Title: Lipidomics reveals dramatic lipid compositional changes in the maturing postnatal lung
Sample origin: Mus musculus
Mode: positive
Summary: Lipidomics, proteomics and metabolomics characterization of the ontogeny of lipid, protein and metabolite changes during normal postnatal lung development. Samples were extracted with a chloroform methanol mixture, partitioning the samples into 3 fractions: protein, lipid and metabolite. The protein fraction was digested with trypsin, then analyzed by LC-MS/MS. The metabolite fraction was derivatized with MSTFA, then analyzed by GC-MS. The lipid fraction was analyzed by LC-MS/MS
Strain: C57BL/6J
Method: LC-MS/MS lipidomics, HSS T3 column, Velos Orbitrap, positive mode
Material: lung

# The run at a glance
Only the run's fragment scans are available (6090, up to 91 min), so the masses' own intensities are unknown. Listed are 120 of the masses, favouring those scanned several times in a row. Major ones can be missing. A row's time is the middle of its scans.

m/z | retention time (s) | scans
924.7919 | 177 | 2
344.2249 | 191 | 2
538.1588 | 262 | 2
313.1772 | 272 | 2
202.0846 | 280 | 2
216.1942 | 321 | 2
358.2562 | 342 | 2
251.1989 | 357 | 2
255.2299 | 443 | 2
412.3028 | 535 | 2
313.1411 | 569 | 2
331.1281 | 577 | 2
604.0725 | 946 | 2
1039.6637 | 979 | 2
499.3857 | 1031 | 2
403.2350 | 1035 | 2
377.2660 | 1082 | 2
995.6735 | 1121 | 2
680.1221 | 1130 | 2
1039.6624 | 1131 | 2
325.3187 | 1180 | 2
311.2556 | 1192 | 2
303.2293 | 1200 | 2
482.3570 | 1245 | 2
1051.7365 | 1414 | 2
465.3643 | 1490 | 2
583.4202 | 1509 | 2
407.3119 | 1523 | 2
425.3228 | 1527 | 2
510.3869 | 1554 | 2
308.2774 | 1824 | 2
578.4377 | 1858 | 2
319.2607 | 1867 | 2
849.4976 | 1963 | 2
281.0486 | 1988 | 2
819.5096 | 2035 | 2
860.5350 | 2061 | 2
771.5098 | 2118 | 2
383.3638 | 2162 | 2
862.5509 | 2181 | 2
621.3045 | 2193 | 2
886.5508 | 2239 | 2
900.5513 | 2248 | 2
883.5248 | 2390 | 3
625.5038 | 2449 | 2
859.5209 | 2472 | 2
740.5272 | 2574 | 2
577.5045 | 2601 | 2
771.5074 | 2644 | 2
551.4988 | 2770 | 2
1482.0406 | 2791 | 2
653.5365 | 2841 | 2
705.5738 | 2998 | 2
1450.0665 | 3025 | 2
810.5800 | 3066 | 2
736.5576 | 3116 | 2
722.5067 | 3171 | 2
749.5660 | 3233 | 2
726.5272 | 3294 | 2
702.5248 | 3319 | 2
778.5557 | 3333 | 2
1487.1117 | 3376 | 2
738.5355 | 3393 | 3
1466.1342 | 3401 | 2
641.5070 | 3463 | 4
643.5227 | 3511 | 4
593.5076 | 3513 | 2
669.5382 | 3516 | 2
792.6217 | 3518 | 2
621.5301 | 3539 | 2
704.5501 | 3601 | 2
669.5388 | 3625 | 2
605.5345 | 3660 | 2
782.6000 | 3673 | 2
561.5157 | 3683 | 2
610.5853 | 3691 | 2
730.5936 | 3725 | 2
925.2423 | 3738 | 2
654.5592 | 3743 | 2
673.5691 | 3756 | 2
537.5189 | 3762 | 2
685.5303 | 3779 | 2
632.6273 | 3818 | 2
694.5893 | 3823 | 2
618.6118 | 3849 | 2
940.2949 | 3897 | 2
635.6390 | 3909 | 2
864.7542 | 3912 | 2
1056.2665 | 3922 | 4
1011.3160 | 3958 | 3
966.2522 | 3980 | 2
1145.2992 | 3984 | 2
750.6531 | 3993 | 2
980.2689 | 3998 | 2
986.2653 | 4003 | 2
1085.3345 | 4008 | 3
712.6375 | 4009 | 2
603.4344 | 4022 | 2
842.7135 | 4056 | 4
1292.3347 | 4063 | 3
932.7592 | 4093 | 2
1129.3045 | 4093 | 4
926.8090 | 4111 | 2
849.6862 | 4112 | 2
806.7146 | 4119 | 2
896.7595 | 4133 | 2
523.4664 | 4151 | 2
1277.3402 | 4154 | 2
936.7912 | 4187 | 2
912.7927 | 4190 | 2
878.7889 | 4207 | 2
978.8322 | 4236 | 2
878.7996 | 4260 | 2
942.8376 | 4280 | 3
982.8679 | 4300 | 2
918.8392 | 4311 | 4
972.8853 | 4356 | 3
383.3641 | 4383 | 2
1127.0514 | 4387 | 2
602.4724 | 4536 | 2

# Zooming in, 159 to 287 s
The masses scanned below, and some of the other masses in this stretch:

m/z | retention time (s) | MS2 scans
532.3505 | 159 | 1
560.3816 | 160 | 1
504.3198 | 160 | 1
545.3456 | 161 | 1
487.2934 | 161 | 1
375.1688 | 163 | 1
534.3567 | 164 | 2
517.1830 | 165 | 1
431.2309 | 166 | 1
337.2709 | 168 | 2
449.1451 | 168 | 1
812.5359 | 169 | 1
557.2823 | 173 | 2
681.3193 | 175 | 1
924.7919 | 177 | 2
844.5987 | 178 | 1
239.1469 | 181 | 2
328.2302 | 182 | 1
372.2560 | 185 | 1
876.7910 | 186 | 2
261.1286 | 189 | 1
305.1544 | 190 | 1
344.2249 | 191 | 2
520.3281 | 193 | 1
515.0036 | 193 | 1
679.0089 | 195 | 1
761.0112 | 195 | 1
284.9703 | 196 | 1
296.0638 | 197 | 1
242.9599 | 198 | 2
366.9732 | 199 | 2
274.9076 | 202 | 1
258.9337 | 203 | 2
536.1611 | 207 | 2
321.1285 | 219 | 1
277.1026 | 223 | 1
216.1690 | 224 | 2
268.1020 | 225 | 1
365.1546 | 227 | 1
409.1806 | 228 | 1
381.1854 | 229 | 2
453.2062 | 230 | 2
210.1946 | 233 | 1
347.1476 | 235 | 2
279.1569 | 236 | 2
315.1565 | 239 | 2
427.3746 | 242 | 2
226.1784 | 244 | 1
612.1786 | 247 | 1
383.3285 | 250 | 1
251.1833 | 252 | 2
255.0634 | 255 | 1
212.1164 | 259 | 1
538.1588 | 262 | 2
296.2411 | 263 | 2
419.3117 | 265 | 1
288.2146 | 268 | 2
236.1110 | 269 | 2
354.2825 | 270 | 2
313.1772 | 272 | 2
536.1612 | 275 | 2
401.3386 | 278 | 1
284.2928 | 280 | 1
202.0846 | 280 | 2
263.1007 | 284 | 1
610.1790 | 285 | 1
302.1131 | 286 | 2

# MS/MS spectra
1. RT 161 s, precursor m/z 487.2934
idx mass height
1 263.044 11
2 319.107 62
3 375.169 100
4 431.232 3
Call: Fragment formulas: 375.169 C21H28O4P+, 319.107 C17H20O4P+, 263.044 C13H12O4P+. Likely formula C29H43O4P ([M+H]+, ion C29H44O4P+). Class: Organic phosphoric acids and derivatives.
Structure candidates for C29H43O4P [M+H]+, most likely first: CC(C)(C)c1cc2c(c(C(C)(C)C)c1)OP(=O)(O)Oc1c(cc(C(C)(C)C)cc1C(C)(C)C)C2: 0.33; CC(C)(C)c1ccc2c(C(C)(C)C)c1Cc1c(C(C)(C)C)ccc(c1C(C)(C)C)OP(=O)(O)O2: 0.04; COP1(=O)Oc2c(cc(C(C)(C)C)cc2C(C)(C)C)-c2cc(C(C)(C)C)cc(C(C)(C)C)c2O1: 0.04; CC(C)(C)c1cc2c(c(C(C)(C)C)c1)Cc1c(cc(C(C)(C)C)cc1C(C)(C)C)OP(=O)(O)O2: 0.04; none of these: 0.55

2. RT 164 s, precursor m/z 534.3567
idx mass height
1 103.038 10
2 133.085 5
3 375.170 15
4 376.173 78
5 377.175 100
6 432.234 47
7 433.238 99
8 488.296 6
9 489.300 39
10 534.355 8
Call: Losses from the precursor: C2H7N to 489.300. By mass alone: 133.085 C6H13O3+, 103.038 C4H7O3+. No formula scored well. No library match.

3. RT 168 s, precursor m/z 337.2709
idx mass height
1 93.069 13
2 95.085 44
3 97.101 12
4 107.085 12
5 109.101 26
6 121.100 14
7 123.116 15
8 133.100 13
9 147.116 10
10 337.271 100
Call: Fragments: 123.116 C9H15+, 109.101 C8H13+, 95.085 C7H11+. Probably MG 18:2, C21H38O4, as [M+H-H2O]+.

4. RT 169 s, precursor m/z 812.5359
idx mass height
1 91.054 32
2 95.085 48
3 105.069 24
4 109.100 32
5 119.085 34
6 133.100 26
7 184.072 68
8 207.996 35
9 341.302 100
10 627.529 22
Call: Assigned product ions: 341.302 C21H41O3+, 184.072 C5H15NO4P+, 119.085 C9H11+, 95.085 C7H11+. Likely formula C44H78NO10P ([M+H]+, ion C44H79NO10P+). Class: Glycerophospholipids.

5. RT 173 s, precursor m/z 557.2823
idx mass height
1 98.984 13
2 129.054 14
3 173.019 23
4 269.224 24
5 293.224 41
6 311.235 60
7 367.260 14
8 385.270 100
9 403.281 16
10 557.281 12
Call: Assigned product ions: 403.281 C25H39O4+, 311.235 C22H31O+, 293.224 C22H29+, 269.224 C20H29+, 173.019 C3H10O6P+, 129.054 C6H9O3+. Probably LPG 22:6, C28H45O9P, as [M+H]+.

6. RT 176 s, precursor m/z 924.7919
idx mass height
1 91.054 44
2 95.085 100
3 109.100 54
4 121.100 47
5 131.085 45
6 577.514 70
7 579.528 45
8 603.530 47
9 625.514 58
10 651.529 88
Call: Peaks explained: 651.529 C43H71O4+, 625.514 C41H69O4+, 577.514 C37H69O4+, 121.100 C9H13+, 109.100 C8H13+, 95.085 C7H11+. triacylglycerol; TG 56:6; C59H102O6; [M+NH4]+.

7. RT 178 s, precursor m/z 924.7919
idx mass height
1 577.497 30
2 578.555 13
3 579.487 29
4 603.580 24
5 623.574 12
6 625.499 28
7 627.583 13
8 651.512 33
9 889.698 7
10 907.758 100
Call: Assigned product ions: 623.574 C43H75O2+, 603.580 C44H75+. Best ion formula, uncertain: C59H106NO6+.

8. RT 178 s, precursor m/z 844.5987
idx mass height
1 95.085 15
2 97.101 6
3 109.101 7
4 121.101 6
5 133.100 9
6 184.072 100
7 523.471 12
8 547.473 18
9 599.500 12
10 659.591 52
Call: Fragments: 659.591 C43H79O4+, 599.500 C39H67O4+, 133.100 C10H13+, 95.085 C7H11+. phosphatidylserine; PS 40:2; C46H86NO10P; [M+H]+.

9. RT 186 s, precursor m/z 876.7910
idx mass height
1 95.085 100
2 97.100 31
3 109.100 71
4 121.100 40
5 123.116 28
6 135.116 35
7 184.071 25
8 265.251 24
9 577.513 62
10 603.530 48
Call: Assigned product ions: 603.530 C39H71O4+, 577.513 C37H69O4+, 109.100 C8H13+, 95.085 C7H11+. Level 3: TG 52:2 | C55H102O6 | [M+NH4]+.

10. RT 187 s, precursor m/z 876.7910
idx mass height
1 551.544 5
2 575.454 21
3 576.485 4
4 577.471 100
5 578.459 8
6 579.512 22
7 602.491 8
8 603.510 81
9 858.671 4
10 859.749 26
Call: Best ion formula, uncertain: C55H106NO6+. A better scan would help confirm this. Some main peaks are unassigned, so the spectrum may be mixed.

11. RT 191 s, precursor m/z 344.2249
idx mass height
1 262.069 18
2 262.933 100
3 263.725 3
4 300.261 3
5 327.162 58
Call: Composition C14H34NO8+; not identified further. A better scan would help confirm this. Some main peaks are unassigned, so the spectrum may be mixed.

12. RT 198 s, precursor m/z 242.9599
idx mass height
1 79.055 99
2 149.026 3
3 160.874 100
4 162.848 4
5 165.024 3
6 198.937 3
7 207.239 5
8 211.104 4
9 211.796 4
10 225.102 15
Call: Reads as inorganic or metal-containing ion. A better scan would help confirm this.

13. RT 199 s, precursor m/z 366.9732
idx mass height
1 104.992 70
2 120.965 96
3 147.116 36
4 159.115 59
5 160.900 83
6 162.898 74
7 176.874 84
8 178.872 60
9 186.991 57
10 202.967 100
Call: Reads as salt cluster ion (C6H12O10PNa4+). A better scan would help confirm this.

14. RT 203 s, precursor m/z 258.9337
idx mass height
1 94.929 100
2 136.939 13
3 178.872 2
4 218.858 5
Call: Reads as inorganic or metal-containing ion.

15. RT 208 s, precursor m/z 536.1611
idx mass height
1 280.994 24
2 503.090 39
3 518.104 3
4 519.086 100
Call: Reads as siloxane background ion. A better scan would help confirm this.

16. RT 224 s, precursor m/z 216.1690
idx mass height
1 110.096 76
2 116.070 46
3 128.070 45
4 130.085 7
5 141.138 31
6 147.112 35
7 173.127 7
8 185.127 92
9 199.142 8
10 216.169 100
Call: Assigned product ions: 185.127 C9H17N2O2+, 147.112 C6H15N2O2+, 141.138 C8H17N2+, 128.070 C6H10NO2+, 116.070 C5H10NO2+, 110.096 C7H12N+. Composition C10H22N3O2+; not identified further. Class: Carboxylic acids and derivatives.

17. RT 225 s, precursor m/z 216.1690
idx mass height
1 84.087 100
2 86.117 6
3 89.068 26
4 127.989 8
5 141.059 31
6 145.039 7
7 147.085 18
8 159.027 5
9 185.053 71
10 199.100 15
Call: Composition C10H22N3O2+; not identified further. A better scan would help confirm this. Some main peaks are unassigned, so the spectrum may be mixed.

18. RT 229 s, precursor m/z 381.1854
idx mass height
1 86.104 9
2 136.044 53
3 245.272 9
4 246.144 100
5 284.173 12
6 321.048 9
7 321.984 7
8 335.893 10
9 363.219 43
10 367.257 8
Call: Likely formula C16H24N6O5 ([M+H]+, ion C16H25N6O5+). Class: Purine nucleosides. A better scan would help confirm this.

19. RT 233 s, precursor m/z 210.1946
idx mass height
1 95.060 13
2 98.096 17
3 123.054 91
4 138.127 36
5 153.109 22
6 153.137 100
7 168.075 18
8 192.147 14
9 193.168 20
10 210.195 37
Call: Losses from the precursor: NH3 to 193.168. Assigned ions: 193.168 C12H21N2+, 153.137 C9H17N2+, 138.127 C9H16N+, 98.096 C6H12N+. Best ion formula, uncertain: C12H24N3+.

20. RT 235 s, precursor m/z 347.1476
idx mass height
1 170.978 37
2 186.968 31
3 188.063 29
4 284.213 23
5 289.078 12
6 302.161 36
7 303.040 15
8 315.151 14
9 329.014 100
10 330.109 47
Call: Composition C20H19N4O2+; not identified further. A better scan would help confirm this. Some main peaks are unassigned, so the spectrum may be mixed.

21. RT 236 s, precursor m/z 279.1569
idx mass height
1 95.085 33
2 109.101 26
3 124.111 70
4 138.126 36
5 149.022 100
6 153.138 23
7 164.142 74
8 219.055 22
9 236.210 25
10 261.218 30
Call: Peaks explained: 149.022 C8H5O3+, 95.085 C7H11+. Best ion formula, uncertain: C16H23O4+.

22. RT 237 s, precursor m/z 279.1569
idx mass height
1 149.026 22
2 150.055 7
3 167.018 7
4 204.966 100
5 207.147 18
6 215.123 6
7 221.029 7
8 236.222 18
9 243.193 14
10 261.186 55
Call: Best ion formula, uncertain: C16H23O4+. A better scan would help confirm this. Some main peaks are unassigned, so the spectrum may be mixed.

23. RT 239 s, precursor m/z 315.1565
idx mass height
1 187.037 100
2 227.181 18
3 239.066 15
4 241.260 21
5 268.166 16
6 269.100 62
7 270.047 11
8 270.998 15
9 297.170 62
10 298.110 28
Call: Best ion formula, uncertain: C19H23O4+. Some main peaks are unassigned, so the spectrum may be mixed.

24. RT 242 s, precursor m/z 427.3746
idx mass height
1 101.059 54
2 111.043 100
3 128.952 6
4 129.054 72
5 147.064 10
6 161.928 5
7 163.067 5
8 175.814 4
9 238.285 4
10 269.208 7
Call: Assigned product ions: 129.054 C6H9O3+, 111.043 C6H7O2+. Likely formula C26H50O4 ([M+H]+, ion C26H51O4+). Class: Fatty Acyls.
Structure candidates for C26H50O4 [M+H]+, most likely first: bis(8-methylnonyl) hexanedioate, CC(C)CCCCCCCOC(=O)CCCCC(=O)OCCCCCCCC(C)C: 0.21; didecyl hexanedioate, CCCCCCCCCCOC(=O)CCCCC(=O)OCCCCCCCCCC: 0.08; bis(5-methyl-2-propan-2-ylhexyl) hexanedioate, CC(C)CCC(COC(=O)CCCCC(=O)OCC(CCC(C)C)C(C)C)C(C)C: 0.03; none of these: 0.68

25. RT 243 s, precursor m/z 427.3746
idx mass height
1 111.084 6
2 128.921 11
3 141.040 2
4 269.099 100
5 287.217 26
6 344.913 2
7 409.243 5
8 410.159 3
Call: Composition C26H51O4+; not identified further. A better scan would help confirm this. Some main peaks are unassigned, so the spectrum may be mixed.

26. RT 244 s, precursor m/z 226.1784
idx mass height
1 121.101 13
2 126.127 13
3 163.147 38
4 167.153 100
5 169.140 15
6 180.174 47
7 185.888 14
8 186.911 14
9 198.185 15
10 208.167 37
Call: Losses from the precursor: H2O to 208.167, CO to 198.185, CH2O2 to 180.174. Fragment formulas: 208.167 C13H22NO+, 180.174 C12H22N+, 163.147 C12H19+, 126.127 C8H16N+, 121.101 C9H13+. Composition C13H24NO2+; not identified further.

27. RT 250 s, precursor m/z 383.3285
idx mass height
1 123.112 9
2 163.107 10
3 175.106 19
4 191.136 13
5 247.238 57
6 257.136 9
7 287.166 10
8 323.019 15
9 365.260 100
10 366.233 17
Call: By mass alone: 163.107 C6H15N2O3+. No formula scored well. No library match.

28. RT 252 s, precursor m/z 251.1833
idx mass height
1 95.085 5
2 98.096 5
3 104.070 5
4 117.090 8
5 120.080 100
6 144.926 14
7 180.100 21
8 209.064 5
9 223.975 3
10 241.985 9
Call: By mass alone: 117.090 C6H13O2+. No formula scored well. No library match.

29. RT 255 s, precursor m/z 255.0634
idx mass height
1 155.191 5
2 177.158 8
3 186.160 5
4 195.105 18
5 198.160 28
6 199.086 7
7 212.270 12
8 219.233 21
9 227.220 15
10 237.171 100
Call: Best ion formula, uncertain: C15H11O4+. A better scan would help confirm this. Some main peaks are unassigned, so the spectrum may be mixed.

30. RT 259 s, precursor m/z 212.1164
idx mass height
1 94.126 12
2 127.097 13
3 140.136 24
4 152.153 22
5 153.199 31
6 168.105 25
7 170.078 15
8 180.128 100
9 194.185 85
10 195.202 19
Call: No formula scored well. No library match.

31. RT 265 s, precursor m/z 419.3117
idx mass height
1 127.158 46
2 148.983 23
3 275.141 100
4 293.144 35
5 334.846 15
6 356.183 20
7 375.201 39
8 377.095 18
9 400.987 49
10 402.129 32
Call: Best ion formula, uncertain: C26H43O4+. Some main peaks are unassigned, so the spectrum may be mixed.

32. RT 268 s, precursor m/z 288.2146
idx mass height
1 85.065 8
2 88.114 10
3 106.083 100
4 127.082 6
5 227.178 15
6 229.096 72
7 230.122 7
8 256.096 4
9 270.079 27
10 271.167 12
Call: Best ion formula, uncertain: C15H30NO4+. Some main peaks are unassigned, so the spectrum may be mixed.

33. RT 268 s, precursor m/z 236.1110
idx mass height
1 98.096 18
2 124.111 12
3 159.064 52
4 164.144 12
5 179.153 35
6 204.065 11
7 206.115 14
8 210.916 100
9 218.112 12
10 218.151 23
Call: By mass alone: 124.111 C8H14N+, 98.096 C6H12N+. No formula scored well. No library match.

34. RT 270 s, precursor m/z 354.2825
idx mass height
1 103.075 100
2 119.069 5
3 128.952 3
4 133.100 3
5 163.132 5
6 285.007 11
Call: Fragments: 119.069 C5H11O3+, 103.075 C5H11O2+. Best ion formula, uncertain: C17H40NO6+. Class: Organooxygen compounds.
Structure candidates for C17H36O6 [M+NH4]+, most likely first: CCCCOCCOCCOCOCCOCCOCCCC: 0.31; none of these: 0.69

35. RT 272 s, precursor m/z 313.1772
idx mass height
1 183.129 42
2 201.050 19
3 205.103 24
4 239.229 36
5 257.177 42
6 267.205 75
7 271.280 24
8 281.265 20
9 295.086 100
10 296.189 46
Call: Composition C20H25O3+; not identified further. A better scan would help confirm this. Some main peaks are unassigned, so the spectrum may be mixed.

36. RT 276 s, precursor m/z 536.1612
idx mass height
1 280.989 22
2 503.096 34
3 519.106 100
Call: Reads as siloxane background ion. A better scan would help confirm this.

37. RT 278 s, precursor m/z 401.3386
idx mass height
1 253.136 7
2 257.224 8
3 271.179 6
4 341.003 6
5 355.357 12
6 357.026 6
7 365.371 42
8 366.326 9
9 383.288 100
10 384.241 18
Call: Best ion formula, uncertain: C27H45O2+. A better scan would help confirm this. Some main peaks are unassigned, so the spectrum may be mixed.

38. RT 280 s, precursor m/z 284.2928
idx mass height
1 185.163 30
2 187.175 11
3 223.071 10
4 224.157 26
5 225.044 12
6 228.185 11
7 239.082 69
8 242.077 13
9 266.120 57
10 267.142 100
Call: Best ion formula, uncertain: C18H38NO+. Some main peaks are unassigned, so the spectrum may be mixed.

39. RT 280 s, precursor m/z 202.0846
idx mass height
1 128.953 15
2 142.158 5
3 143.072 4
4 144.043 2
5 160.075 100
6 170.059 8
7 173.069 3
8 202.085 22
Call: Composition C12H12NO2+; not identified further.

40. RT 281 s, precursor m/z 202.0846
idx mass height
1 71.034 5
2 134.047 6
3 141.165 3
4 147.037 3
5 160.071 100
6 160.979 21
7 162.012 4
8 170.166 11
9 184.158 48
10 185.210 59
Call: Composition C12H12NO2+; not identified further. A better scan would help confirm this. Some main peaks are unassigned, so the spectrum may be mixed.

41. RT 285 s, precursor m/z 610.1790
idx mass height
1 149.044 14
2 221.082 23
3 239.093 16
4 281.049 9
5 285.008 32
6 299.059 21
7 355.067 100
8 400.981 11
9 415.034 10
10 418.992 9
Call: Reads as siloxane background ion.

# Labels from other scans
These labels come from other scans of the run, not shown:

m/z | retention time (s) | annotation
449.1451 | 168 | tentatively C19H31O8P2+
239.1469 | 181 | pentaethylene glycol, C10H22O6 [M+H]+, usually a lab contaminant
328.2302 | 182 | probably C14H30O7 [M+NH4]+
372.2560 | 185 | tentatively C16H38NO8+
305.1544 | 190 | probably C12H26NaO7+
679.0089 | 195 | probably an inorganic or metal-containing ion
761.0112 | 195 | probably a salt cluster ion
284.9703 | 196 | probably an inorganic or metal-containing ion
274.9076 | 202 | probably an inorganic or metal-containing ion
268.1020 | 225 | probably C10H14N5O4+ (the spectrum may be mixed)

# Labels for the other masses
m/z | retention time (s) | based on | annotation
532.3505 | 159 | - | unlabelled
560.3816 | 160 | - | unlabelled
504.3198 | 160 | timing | probably [M+NH4]+ of the molecule that gives 487.2934 (C29H43O4P)
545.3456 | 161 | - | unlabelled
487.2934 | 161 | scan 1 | probably C29H43O4P [M+H]+
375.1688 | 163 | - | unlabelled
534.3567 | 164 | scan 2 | unlabelled
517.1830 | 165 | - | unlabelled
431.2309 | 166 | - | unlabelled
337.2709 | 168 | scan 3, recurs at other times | likely MG 18:2, C21H38O4 [M+H-H2O]+ (perhaps background, or a peak's tail)
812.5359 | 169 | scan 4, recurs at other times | probably C44H78NO10P [M+H]+ (perhaps background, or a peak's tail)
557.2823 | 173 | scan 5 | likely LPG 22:6, C28H45O9P [M+H]+
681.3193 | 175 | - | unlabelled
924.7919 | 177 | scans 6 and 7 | TG 56:6, C59H102O6 [M+NH4]+
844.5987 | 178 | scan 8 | PS 40:2, C46H86NO10P [M+H]+
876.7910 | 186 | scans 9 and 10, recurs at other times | TG 52:2, C55H102O6 [M+NH4]+ (perhaps background, or a peak's tail)
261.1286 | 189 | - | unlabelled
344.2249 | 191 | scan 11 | probably C14H34NO8+ (the spectrum may be mixed)
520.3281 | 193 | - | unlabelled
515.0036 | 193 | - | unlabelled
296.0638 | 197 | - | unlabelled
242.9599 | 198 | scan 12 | probably an inorganic or metal-containing ion
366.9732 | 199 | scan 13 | probably a salt cluster ion
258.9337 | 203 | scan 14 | probably an inorganic or metal-containing ion
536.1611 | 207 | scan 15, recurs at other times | probably a siloxane background ion (perhaps background, or a peak's tail)
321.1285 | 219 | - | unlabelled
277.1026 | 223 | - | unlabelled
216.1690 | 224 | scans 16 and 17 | C10H22N3O2+
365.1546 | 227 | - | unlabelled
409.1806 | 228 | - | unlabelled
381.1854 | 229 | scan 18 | probably C16H24N6O5 [M+H]+
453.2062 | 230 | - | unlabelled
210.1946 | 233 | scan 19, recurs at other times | tentatively C12H24N3+ (perhaps background, or a peak's tail)
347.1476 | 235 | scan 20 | probably C20H19N4O2+ (the spectrum may be mixed)
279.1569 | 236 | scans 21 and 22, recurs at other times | tentatively C16H23O4+ (perhaps background, or a peak's tail)
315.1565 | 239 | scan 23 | tentatively C19H23O4+ (the spectrum may be mixed)
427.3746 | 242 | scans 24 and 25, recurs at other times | probably C26H50O4 [M+H]+ (perhaps background, or a peak's tail)
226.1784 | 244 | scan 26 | C13H24NO2+
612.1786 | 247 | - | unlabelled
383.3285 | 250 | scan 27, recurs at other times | unlabelled (perhaps background, or a peak's tail)
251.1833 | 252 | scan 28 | unlabelled
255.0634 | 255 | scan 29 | tentatively C15H11O4+ (the spectrum may be mixed)
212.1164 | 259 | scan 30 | unlabelled
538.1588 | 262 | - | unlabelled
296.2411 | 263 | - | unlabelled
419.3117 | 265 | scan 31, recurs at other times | tentatively C26H43O4+ (the spectrum may be mixed) (perhaps background, or a peak's tail)
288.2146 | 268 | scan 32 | tentatively C15H30NO4+ (the spectrum may be mixed)
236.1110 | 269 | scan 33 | unlabelled
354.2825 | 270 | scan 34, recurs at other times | tentatively C17H40NO6+ (perhaps background, or a peak's tail)
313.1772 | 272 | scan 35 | probably C20H25O3+ (the spectrum may be mixed)
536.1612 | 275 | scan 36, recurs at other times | probably a siloxane background ion (perhaps background, or a peak's tail)
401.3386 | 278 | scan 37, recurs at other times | tentatively C27H45O2+ (the spectrum may be mixed) (perhaps background, or a peak's tail)
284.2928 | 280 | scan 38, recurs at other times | tentatively C18H38NO+ (the spectrum may be mixed) (perhaps background, or a peak's tail)
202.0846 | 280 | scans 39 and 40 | C12H12NO2+
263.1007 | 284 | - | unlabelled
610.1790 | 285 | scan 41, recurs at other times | probably a siloxane background ion (perhaps background, or a peak's tail)
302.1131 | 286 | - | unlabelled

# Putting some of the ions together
- At 161 s, 2 masses probably come from one molecule, C29H43O4P: 487.2934 [M+H]+ and 504.3198 [M+NH4]+.